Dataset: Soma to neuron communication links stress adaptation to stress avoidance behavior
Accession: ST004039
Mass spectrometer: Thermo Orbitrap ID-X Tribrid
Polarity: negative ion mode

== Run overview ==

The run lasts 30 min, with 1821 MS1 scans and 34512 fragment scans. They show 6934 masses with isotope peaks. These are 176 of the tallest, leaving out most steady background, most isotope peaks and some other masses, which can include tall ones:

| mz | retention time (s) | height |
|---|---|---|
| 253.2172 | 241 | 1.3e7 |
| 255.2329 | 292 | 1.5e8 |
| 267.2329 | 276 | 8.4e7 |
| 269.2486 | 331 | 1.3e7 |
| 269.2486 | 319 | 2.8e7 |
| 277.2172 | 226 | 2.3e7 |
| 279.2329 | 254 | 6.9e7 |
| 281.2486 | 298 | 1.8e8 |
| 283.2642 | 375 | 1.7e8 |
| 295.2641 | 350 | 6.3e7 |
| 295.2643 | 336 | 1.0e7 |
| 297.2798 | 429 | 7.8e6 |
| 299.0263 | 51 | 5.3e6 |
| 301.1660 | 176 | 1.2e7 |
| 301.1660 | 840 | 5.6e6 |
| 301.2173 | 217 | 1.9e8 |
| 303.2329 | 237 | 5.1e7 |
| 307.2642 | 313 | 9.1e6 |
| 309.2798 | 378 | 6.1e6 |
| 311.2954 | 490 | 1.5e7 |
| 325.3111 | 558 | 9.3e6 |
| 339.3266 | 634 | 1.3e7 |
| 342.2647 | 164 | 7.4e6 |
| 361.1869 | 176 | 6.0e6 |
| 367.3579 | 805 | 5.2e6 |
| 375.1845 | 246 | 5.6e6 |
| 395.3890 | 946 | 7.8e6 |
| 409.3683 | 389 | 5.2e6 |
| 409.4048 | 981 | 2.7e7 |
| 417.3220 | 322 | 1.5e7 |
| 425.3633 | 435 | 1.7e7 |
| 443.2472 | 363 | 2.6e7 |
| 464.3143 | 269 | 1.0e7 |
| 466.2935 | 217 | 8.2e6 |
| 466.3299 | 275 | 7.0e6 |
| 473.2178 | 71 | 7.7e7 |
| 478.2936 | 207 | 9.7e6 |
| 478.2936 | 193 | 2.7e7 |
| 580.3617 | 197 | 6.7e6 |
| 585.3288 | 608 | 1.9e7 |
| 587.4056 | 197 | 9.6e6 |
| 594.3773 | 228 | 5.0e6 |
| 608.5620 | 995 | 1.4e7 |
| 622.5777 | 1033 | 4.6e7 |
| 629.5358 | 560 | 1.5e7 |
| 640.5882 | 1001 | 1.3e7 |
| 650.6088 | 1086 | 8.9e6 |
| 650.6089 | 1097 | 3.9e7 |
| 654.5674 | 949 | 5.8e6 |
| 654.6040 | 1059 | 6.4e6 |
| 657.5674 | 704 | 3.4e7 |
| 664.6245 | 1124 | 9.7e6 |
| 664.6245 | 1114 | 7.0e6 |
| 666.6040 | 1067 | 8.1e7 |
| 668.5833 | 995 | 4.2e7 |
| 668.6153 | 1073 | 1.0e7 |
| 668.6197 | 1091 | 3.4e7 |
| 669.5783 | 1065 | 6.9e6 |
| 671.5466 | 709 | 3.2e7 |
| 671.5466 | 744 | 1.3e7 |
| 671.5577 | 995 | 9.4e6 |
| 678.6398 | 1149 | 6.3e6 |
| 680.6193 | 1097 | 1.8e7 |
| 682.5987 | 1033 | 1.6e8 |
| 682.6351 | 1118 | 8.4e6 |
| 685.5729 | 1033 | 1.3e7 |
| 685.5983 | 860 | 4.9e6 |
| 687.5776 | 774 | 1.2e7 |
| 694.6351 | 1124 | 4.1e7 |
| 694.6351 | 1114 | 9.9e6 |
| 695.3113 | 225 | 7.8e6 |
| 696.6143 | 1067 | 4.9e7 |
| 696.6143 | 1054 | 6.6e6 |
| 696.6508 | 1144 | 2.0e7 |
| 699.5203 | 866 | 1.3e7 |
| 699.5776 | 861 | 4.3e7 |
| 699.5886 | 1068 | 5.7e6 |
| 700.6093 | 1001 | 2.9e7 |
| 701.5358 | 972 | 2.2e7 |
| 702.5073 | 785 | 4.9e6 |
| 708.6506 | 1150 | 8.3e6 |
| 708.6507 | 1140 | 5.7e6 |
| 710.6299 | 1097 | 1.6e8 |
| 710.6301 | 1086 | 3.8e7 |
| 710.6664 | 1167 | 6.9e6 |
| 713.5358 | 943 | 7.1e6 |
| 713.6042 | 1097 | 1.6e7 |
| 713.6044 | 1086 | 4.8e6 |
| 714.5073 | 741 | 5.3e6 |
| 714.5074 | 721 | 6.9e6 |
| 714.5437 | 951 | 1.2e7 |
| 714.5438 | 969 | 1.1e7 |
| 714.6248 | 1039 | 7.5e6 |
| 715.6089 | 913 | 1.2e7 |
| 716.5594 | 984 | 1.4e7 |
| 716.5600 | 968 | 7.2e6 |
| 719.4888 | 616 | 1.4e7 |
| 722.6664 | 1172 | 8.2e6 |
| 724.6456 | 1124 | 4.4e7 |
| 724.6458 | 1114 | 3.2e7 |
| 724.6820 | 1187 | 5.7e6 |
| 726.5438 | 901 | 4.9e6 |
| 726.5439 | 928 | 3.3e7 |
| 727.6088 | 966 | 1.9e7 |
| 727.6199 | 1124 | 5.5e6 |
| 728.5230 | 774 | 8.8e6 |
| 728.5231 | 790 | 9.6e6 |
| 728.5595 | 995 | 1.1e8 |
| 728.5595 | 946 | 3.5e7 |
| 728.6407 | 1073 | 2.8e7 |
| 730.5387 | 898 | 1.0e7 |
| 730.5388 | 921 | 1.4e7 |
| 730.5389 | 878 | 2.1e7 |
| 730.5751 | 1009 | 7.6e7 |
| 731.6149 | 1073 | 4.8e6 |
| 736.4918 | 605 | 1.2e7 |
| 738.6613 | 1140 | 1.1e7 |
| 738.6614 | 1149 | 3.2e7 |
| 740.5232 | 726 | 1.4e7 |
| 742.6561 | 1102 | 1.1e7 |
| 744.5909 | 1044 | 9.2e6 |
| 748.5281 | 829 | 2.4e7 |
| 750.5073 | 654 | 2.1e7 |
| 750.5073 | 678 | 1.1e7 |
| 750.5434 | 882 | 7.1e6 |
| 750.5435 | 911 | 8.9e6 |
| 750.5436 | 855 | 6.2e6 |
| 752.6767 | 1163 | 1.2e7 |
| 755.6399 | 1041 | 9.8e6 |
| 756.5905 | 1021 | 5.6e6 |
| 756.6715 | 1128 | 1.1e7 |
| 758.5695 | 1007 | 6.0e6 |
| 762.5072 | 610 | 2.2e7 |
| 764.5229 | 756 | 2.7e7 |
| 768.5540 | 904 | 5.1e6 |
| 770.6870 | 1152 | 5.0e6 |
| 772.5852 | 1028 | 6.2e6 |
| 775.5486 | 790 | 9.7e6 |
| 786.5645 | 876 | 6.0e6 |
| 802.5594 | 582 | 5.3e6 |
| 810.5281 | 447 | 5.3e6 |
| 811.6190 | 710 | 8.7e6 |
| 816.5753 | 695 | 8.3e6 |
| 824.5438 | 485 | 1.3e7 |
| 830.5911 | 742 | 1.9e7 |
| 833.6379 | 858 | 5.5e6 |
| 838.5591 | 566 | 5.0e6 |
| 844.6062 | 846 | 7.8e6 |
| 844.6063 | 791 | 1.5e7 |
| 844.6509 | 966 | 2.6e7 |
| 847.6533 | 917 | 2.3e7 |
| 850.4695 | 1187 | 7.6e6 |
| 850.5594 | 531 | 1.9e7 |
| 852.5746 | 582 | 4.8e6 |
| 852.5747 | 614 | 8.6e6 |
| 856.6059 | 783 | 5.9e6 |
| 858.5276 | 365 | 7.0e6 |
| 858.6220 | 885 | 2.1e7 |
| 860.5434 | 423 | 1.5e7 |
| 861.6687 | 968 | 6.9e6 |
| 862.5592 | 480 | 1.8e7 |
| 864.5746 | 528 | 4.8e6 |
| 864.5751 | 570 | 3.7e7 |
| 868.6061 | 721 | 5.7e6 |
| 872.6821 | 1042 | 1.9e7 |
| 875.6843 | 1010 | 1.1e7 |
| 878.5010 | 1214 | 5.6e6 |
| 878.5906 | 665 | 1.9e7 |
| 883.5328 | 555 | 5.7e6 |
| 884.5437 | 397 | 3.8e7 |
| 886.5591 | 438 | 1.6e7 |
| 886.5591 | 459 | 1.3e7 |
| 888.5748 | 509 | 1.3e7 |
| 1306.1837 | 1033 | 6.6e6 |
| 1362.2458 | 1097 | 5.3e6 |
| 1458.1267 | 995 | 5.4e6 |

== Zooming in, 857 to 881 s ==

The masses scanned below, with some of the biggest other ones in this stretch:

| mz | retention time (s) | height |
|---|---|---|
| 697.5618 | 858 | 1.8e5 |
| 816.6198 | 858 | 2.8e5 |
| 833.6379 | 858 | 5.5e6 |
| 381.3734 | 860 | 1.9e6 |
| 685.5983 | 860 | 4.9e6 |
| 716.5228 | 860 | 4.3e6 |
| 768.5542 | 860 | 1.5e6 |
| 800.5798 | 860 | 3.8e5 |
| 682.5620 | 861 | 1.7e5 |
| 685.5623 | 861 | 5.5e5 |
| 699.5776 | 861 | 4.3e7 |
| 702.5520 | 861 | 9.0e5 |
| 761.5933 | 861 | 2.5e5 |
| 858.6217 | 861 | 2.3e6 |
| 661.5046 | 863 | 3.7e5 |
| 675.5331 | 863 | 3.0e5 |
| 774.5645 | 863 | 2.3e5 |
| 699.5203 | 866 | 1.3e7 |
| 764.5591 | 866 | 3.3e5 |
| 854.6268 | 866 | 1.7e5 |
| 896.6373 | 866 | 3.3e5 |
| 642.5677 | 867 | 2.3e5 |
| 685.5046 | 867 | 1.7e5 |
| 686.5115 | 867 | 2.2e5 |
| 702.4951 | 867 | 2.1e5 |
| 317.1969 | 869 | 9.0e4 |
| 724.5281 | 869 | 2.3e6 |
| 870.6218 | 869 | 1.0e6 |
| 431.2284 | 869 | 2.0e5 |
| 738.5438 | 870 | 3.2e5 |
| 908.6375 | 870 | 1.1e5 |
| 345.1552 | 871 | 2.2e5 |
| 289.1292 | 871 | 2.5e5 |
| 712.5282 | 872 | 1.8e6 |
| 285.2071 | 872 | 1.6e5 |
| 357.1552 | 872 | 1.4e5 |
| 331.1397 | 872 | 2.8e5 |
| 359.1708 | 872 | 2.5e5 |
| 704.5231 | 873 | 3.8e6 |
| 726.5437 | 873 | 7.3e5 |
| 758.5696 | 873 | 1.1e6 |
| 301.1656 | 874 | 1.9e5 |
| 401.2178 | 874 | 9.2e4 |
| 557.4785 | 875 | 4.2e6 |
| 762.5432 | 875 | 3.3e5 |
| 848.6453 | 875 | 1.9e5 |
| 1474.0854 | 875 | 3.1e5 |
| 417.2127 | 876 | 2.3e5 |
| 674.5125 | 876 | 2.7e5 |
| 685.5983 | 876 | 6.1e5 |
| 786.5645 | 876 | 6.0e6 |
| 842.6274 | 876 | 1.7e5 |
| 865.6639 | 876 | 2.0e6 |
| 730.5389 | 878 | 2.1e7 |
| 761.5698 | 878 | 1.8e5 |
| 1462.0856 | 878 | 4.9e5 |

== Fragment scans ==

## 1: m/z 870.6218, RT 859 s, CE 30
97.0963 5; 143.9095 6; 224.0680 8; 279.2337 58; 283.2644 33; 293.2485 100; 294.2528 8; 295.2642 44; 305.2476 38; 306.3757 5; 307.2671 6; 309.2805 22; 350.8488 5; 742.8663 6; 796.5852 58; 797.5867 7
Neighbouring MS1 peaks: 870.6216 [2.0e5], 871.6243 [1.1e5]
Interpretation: phosphatidylcholine; PC 38:3; C46H86NO8P; [M+CH3COO]-.
Annotated peaks:
- m/z 796.5852 C45H83NO8P- loss of C3H6O2
- m/z 309.2805 C20H37O2-
- m/z 295.2642 C19H35O2-
- m/z 293.2485 C19H33O2-
- m/z 283.2644 C18H35O2-
- m/z 279.2337 C18H31O2-

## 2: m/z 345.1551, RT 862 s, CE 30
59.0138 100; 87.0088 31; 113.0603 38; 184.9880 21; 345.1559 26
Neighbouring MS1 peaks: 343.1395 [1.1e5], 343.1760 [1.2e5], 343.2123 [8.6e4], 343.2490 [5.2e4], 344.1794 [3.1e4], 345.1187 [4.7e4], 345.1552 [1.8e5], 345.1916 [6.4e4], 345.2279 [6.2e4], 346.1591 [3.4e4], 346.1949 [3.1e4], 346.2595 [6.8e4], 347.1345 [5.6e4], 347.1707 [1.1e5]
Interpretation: Ion formula C16H25O8-; adduct and structure open. Estimated probability 0.91.
Annotated peaks:
- m/z 345.1559 C16H25O8- (precursor)
- m/z 113.0603 C6H9O2-
- m/z 87.0088 C3H3O3-
- m/z 59.0138 C2H3O2-

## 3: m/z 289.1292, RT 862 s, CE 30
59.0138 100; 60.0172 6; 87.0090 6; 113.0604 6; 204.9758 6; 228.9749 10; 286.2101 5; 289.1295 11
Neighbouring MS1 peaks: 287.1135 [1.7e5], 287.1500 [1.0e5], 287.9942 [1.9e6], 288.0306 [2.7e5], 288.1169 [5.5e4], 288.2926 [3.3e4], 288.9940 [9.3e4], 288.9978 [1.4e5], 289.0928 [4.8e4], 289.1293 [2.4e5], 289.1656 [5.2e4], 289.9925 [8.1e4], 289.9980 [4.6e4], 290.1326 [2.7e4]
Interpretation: Ion formula C13H21O7-; adduct and structure open. This scan alone may not settle the call. Estimated probability 0.90. The spectrum may be mixed.
Annotated peaks:
- m/z 289.1295 C13H21O7- (precursor)
- m/z 113.0604 C6H9O2-
- m/z 87.0090 C3H3O3-
- m/z 59.0138 C2H3O2-

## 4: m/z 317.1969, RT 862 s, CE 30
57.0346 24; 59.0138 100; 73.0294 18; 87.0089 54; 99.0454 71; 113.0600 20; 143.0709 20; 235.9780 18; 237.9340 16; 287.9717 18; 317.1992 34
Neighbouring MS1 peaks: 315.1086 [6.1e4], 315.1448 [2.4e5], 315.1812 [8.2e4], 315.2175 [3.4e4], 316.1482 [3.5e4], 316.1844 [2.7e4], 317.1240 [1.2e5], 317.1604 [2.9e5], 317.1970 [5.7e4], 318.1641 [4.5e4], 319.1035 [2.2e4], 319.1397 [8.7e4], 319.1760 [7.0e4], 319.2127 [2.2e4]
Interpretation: Ion formula C16H29O6-; adduct and structure open. Estimated probability 0.98.
Annotated peaks:
- m/z 317.1992 C16H29O6- (precursor)
- m/z 143.0709 C7H11O3-
- m/z 113.0600 C6H9O2-
- m/z 99.0454 C5H7O2-
- m/z 87.0089 C3H3O3-
- m/z 73.0294 C3H5O2-
- m/z 59.0138 C2H3O2-
- m/z 57.0346 C3H5O-

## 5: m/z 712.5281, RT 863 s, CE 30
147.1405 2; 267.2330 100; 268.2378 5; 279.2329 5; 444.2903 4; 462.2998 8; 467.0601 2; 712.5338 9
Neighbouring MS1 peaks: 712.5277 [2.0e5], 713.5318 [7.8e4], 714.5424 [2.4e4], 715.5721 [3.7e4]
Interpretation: Tentative composition C40H75NO7P-.
Annotated peaks:
- m/z 712.5338 C40H75NO7P- (precursor)
- m/z 462.2998 C23H45NO6P-
- m/z 279.2329 C18H31O2-
- m/z 267.2330 C17H31O2-

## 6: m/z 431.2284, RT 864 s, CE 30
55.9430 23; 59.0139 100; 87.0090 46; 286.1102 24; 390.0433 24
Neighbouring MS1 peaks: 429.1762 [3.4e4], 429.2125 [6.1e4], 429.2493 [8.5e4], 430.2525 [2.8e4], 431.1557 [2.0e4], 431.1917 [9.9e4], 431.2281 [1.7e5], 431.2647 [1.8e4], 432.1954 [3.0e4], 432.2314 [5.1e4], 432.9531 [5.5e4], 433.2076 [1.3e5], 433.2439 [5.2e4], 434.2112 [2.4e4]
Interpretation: Tentative composition C21H35O9-. Estimated probability 0.54.
Annotated peaks:
- m/z 87.0090 C3H3O3-
- m/z 59.0139 C2H3O2-

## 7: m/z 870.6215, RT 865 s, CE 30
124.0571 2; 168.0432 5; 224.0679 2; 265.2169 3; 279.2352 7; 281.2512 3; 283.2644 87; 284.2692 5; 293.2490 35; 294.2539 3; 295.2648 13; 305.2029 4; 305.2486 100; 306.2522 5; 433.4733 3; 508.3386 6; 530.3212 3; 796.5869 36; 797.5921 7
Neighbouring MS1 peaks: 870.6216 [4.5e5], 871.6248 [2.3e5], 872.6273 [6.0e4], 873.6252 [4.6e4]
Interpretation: PC 18:0_20:3, C46H86NO8P, [M+CH3COO]-; phosphatidylcholine by its class-specific fragments. Double-bond positions are not determined.
Annotated peaks:
- m/z 796.5869 C45H83NO8P- loss of C3H6O2
- m/z 305.2486 C20H33O2-
- m/z 295.2648 C19H35O2-
- m/z 293.2490 C19H33O2-
- m/z 283.2644 C18H35O2-
- m/z 168.0432 C4H11NO4P-

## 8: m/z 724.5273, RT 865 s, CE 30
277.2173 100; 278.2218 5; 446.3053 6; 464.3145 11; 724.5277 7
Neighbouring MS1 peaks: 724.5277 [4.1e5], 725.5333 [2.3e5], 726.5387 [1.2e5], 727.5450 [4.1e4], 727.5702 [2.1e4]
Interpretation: Lipid PE O-36:4 (C41H76NO7P, [M-H]-); chains and positions are not fixed. Estimated probability 0.91.
Annotated peaks:
- m/z 724.5277 C41H75NO7P- (precursor)
- m/z 464.3145 C23H47NO6P-
- m/z 446.3053 C23H45NO5P-
- m/z 277.2173 C18H29O2-

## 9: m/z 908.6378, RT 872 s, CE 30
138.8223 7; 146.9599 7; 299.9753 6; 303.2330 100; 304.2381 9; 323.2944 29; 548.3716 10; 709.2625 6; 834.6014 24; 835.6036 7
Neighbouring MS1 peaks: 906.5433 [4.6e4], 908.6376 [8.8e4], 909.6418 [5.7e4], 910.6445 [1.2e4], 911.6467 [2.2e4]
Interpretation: Lipid: PC 20:4_21:1 (C49H88NO8P, [M+CH3COO]-).
Annotated peaks:
- m/z 834.6014 C48H85NO8P- loss of C3H6O2
- m/z 548.3716 C28H55NO7P-
- m/z 303.2330 C20H31O2-

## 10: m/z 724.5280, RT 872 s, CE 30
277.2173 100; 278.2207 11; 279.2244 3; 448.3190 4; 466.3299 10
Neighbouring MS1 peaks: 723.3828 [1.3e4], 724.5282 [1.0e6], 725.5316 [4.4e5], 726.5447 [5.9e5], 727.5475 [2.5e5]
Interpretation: Ion C41H75NO7P-, likely [M-H]- of C41H76NO7P; structure open. Estimated probability 0.99.
Annotated peaks:
- m/z 466.3299 C23H49NO6P-
- m/z 448.3190 C23H47NO5P-
- m/z 277.2173 C18H29O2-

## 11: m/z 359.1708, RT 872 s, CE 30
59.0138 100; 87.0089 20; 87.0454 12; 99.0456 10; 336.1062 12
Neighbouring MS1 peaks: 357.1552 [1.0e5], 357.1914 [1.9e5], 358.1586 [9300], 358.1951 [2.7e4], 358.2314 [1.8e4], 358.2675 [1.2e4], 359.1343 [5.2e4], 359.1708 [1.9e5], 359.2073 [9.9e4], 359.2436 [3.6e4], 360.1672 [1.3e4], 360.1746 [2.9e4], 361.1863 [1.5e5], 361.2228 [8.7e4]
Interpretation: Ion formula C17H27O8-; adduct and structure open. Estimated probability 0.97.
Annotated peaks:
- m/z 99.0456 C5H7O2-
- m/z 87.0454 C4H7O2-
- m/z 87.0089 C3H3O3-
- m/z 59.0138 C2H3O2-

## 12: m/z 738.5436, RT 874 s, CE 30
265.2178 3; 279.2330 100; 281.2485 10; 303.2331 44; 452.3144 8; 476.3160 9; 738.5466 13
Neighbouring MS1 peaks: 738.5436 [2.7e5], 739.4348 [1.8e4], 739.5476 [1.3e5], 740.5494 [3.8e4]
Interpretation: Tentative composition C42H77NO7P-.
Annotated peaks:
- m/z 738.5466 C42H77NO7P- (precursor)
- m/z 476.3160 C24H47NO6P-
- m/z 452.3144 C22H47NO6P-
- m/z 303.2331 C20H31O2-
- m/z 281.2485 C18H33O2-
- m/z 279.2330 C18H31O2-

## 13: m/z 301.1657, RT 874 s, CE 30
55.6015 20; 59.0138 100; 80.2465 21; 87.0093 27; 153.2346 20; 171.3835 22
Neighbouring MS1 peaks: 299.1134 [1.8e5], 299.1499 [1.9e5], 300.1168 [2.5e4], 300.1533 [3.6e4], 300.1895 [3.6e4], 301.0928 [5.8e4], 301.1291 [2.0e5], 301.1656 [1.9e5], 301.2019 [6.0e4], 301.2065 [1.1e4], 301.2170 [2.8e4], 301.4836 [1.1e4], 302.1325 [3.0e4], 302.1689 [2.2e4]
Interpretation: Ion formula C15H25O6-; adduct and structure open. Estimated probability 1.00. The spectrum may be mixed.
Annotated peaks:
- m/z 87.0093 C3H3O3-
- m/z 59.0138 C2H3O2-

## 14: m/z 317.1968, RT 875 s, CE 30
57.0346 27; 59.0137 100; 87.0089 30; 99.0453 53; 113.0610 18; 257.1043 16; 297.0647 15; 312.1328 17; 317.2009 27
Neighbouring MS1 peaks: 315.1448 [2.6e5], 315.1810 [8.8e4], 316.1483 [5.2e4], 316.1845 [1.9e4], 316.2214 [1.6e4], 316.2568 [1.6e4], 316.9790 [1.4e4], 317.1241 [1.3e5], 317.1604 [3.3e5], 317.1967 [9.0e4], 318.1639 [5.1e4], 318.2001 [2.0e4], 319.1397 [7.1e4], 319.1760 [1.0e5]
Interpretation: Ion formula C16H29O6-; adduct and structure open. Estimated probability 0.98.
Annotated peaks:
- m/z 113.0610 C6H9O2-
- m/z 99.0453 C5H7O2-
- m/z 87.0089 C3H3O3-
- m/z 59.0137 C2H3O2-
- m/z 57.0346 C3H5O-

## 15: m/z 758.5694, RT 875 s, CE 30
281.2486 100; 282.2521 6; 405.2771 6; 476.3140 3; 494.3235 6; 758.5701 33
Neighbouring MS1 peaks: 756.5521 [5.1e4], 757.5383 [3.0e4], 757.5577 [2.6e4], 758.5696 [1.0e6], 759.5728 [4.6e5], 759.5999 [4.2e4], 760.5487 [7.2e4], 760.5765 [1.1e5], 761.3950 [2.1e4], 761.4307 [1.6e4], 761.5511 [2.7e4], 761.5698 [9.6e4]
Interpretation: Ion formula C42H81NO8P-; adduct and structure open. Estimated probability 0.99.
Annotated peaks:
- m/z 758.5701 C42H81NO8P- (precursor)
- m/z 405.2771 C21H42O5P-
- m/z 281.2486 C18H33O2-

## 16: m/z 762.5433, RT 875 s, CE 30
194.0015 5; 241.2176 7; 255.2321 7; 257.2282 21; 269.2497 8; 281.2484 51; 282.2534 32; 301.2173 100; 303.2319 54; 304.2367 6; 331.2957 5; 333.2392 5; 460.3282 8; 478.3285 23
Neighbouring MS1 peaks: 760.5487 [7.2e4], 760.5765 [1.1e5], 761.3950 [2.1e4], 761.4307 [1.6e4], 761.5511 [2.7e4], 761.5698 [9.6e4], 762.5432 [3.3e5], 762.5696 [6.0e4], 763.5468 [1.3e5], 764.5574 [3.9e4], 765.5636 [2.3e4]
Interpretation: Ion C44H77NO7P-, likely [M-H]- of C44H78NO7P; structure open. Estimated probability 0.93. Likely class: Glycerophospholipids.
Annotated peaks:
- m/z 301.2173 C20H29O2-
- m/z 281.2484 C18H33O2-
- m/z 257.2282 C19H29-
- m/z 255.2321 C16H31O2-
- m/z 241.2176 C15H29O2-
- m/z 194.0015 C8H5NO3P-

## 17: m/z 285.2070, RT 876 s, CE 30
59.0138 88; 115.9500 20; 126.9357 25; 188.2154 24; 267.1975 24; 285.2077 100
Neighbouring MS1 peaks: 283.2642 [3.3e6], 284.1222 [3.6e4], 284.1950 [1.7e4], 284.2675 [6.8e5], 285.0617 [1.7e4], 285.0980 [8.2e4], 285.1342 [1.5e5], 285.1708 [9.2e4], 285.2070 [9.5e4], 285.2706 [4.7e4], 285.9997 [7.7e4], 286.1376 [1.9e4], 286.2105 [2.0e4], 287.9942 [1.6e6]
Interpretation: Ion formula C16H29O4-; adduct and structure open. Estimated probability 0.99.
Annotated peaks:
- m/z 285.2077 C16H29O4- (precursor)
- m/z 267.1975 C16H27O3- loss of H2O
- m/z 59.0138 C2H3O2-

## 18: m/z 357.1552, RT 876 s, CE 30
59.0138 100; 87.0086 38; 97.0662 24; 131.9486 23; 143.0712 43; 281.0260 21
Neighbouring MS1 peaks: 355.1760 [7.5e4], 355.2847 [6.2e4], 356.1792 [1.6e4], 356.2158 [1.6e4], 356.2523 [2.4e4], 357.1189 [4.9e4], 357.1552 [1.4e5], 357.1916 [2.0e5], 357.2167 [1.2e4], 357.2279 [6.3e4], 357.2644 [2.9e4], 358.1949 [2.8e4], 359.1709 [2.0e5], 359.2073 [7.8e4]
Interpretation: Ion formula C17H25O8-; adduct and structure open. Estimated probability 0.96.
Annotated peaks:
- m/z 143.0712 C7H11O3-
- m/z 97.0662 C6H9O-
- m/z 87.0086 C3H3O3-
- m/z 59.0138 C2H3O2-

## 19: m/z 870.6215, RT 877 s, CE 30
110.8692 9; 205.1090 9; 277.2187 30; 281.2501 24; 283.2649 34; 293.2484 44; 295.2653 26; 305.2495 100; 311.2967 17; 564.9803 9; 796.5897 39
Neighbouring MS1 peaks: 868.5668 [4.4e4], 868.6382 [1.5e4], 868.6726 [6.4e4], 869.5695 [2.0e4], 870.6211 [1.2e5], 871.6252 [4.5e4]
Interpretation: Fragments are those of a phosphatidylcholine. Mass fits PC 38:3, C46H86NO8P, as [M+CH3COO]-.
Annotated peaks:
- m/z 305.2495 C20H33O2-
- m/z 293.2484 C19H33O2-
- m/z 283.2649 C18H35O2-
- m/z 205.1090 C9H17O5-

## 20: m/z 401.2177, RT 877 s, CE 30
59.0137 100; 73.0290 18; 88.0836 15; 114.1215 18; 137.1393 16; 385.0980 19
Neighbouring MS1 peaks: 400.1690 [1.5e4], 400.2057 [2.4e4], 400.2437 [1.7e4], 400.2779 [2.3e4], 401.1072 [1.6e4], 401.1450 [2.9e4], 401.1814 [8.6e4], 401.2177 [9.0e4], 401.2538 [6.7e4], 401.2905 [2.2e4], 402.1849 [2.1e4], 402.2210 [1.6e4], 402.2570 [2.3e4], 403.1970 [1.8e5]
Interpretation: Ion formula C20H33O8-; adduct and structure open. Estimated probability 0.99.
Annotated peaks:
- m/z 73.0290 C3H5O2-
- m/z 59.0137 C2H3O2-

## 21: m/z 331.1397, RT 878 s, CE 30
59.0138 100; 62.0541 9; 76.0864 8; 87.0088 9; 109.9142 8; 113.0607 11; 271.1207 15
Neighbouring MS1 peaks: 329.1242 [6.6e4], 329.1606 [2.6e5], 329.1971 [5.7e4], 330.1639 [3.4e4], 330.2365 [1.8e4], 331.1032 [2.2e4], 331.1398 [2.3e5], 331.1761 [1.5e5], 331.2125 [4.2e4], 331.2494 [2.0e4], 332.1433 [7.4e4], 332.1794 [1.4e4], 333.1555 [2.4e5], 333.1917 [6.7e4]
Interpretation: Ion formula C15H23O8-; adduct and structure open. Estimated probability 0.99.
Annotated peaks:
- m/z 113.0607 C6H9O2-
- m/z 87.0088 C3H3O3-
- m/z 59.0138 C2H3O2-

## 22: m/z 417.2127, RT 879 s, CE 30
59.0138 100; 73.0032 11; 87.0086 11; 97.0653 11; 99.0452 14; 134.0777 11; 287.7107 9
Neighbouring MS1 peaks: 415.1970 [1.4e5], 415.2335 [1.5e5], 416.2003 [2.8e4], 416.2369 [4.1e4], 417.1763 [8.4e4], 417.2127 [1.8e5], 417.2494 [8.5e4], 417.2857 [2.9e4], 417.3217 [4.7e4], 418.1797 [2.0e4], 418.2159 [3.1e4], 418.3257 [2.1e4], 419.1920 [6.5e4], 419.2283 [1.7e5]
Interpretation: Ion formula C20H33O9-; adduct and structure open. Estimated probability 0.97.
Annotated peaks:
- m/z 99.0452 C5H7O2-
- m/z 97.0653 C6H9O-
- m/z 87.0086 C3H3O3-
- m/z 59.0138 C2H3O2-

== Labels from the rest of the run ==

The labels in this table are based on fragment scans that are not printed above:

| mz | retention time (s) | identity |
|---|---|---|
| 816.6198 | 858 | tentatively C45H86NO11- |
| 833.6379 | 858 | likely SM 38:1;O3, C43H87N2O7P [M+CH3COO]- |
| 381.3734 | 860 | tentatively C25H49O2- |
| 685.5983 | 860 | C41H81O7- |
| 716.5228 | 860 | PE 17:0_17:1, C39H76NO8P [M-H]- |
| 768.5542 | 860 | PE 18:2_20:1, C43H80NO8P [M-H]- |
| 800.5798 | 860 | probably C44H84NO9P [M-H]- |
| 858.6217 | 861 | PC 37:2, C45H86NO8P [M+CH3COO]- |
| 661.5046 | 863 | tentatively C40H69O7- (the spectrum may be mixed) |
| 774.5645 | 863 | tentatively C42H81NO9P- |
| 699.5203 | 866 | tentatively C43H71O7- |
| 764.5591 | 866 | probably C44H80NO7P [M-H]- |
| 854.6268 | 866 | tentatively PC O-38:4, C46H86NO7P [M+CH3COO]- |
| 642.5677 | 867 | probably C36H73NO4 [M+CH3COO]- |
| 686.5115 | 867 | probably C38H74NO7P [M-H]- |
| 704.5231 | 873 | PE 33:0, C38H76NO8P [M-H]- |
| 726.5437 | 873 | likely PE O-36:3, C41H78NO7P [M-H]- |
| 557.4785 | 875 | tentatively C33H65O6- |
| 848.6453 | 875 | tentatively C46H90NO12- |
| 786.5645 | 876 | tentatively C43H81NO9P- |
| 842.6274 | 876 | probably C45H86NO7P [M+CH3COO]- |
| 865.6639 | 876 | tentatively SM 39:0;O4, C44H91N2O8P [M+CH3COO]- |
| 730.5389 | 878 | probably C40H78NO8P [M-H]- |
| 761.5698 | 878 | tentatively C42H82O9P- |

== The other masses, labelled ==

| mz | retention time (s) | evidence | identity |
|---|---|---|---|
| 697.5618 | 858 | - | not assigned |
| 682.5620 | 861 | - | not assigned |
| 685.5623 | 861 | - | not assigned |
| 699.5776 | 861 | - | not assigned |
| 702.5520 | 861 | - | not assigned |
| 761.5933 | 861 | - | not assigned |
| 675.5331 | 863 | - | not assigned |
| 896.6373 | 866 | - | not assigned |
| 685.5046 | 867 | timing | probably [M+HCOO]- of the molecule that gives 699.5203 (tentatively C41H68O5) |
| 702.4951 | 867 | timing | probably [M+NO3]- of the molecule that gives 699.5203 (tentatively C41H68O5) |
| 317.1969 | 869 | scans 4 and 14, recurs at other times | C16H29O6- (perhaps background, or a peak's tail) |
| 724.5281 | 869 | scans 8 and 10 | PE O-36:4, C41H76NO7P [M-H]- |
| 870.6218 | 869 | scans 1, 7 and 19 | PC 38:3, C46H86NO8P [M+CH3COO]- |
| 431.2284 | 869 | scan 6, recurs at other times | tentatively C21H35O9- (perhaps background, or a peak's tail) |
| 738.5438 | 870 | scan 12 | tentatively C42H77NO7P- |
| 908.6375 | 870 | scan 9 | PC 20:4_21:1, C49H88NO8P [M+CH3COO]- |
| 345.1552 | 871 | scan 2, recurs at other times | C16H25O8- (perhaps background, or a peak's tail) |
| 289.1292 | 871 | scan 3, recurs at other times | probably C13H21O7- (the spectrum may be mixed) (perhaps background, or a peak's tail) |
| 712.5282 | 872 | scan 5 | tentatively C40H75NO7P- |
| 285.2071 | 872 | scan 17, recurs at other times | C16H29O4- (perhaps background, or a peak's tail) |
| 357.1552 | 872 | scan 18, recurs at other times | C17H25O8- (perhaps background, or a peak's tail) |
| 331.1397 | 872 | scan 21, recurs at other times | C15H23O8- (perhaps background, or a peak's tail) |
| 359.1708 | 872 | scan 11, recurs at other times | C17H27O8- (perhaps background, or a peak's tail) |
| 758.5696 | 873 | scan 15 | C42H81NO8P- |
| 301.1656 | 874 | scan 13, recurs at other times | C15H25O6- (the spectrum may be mixed) (perhaps background, or a peak's tail) |
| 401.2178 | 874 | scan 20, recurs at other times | C20H33O8- (perhaps background, or a peak's tail) |
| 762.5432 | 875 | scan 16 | probably C44H78NO7P [M-H]- |
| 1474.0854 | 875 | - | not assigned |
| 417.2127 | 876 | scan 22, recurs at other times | C20H33O9- (perhaps background, or a peak's tail) |
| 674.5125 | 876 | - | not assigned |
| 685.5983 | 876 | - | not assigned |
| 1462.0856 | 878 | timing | probably [2M-H]- of the molecule that gives 730.5389 (C40H78NO8P) |

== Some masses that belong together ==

- At 866 s, 3 masses probably come from one molecule, C41H68O5: 699.5203 [M+CH3COO]-, 685.5046 [M+HCOO]- and 702.4951 [M+NO3]-.
- At 878 s, 2 masses probably come from one molecule, C40H78NO8P: 730.5389 [M-H]- and 1462.0856 [2M-H]-.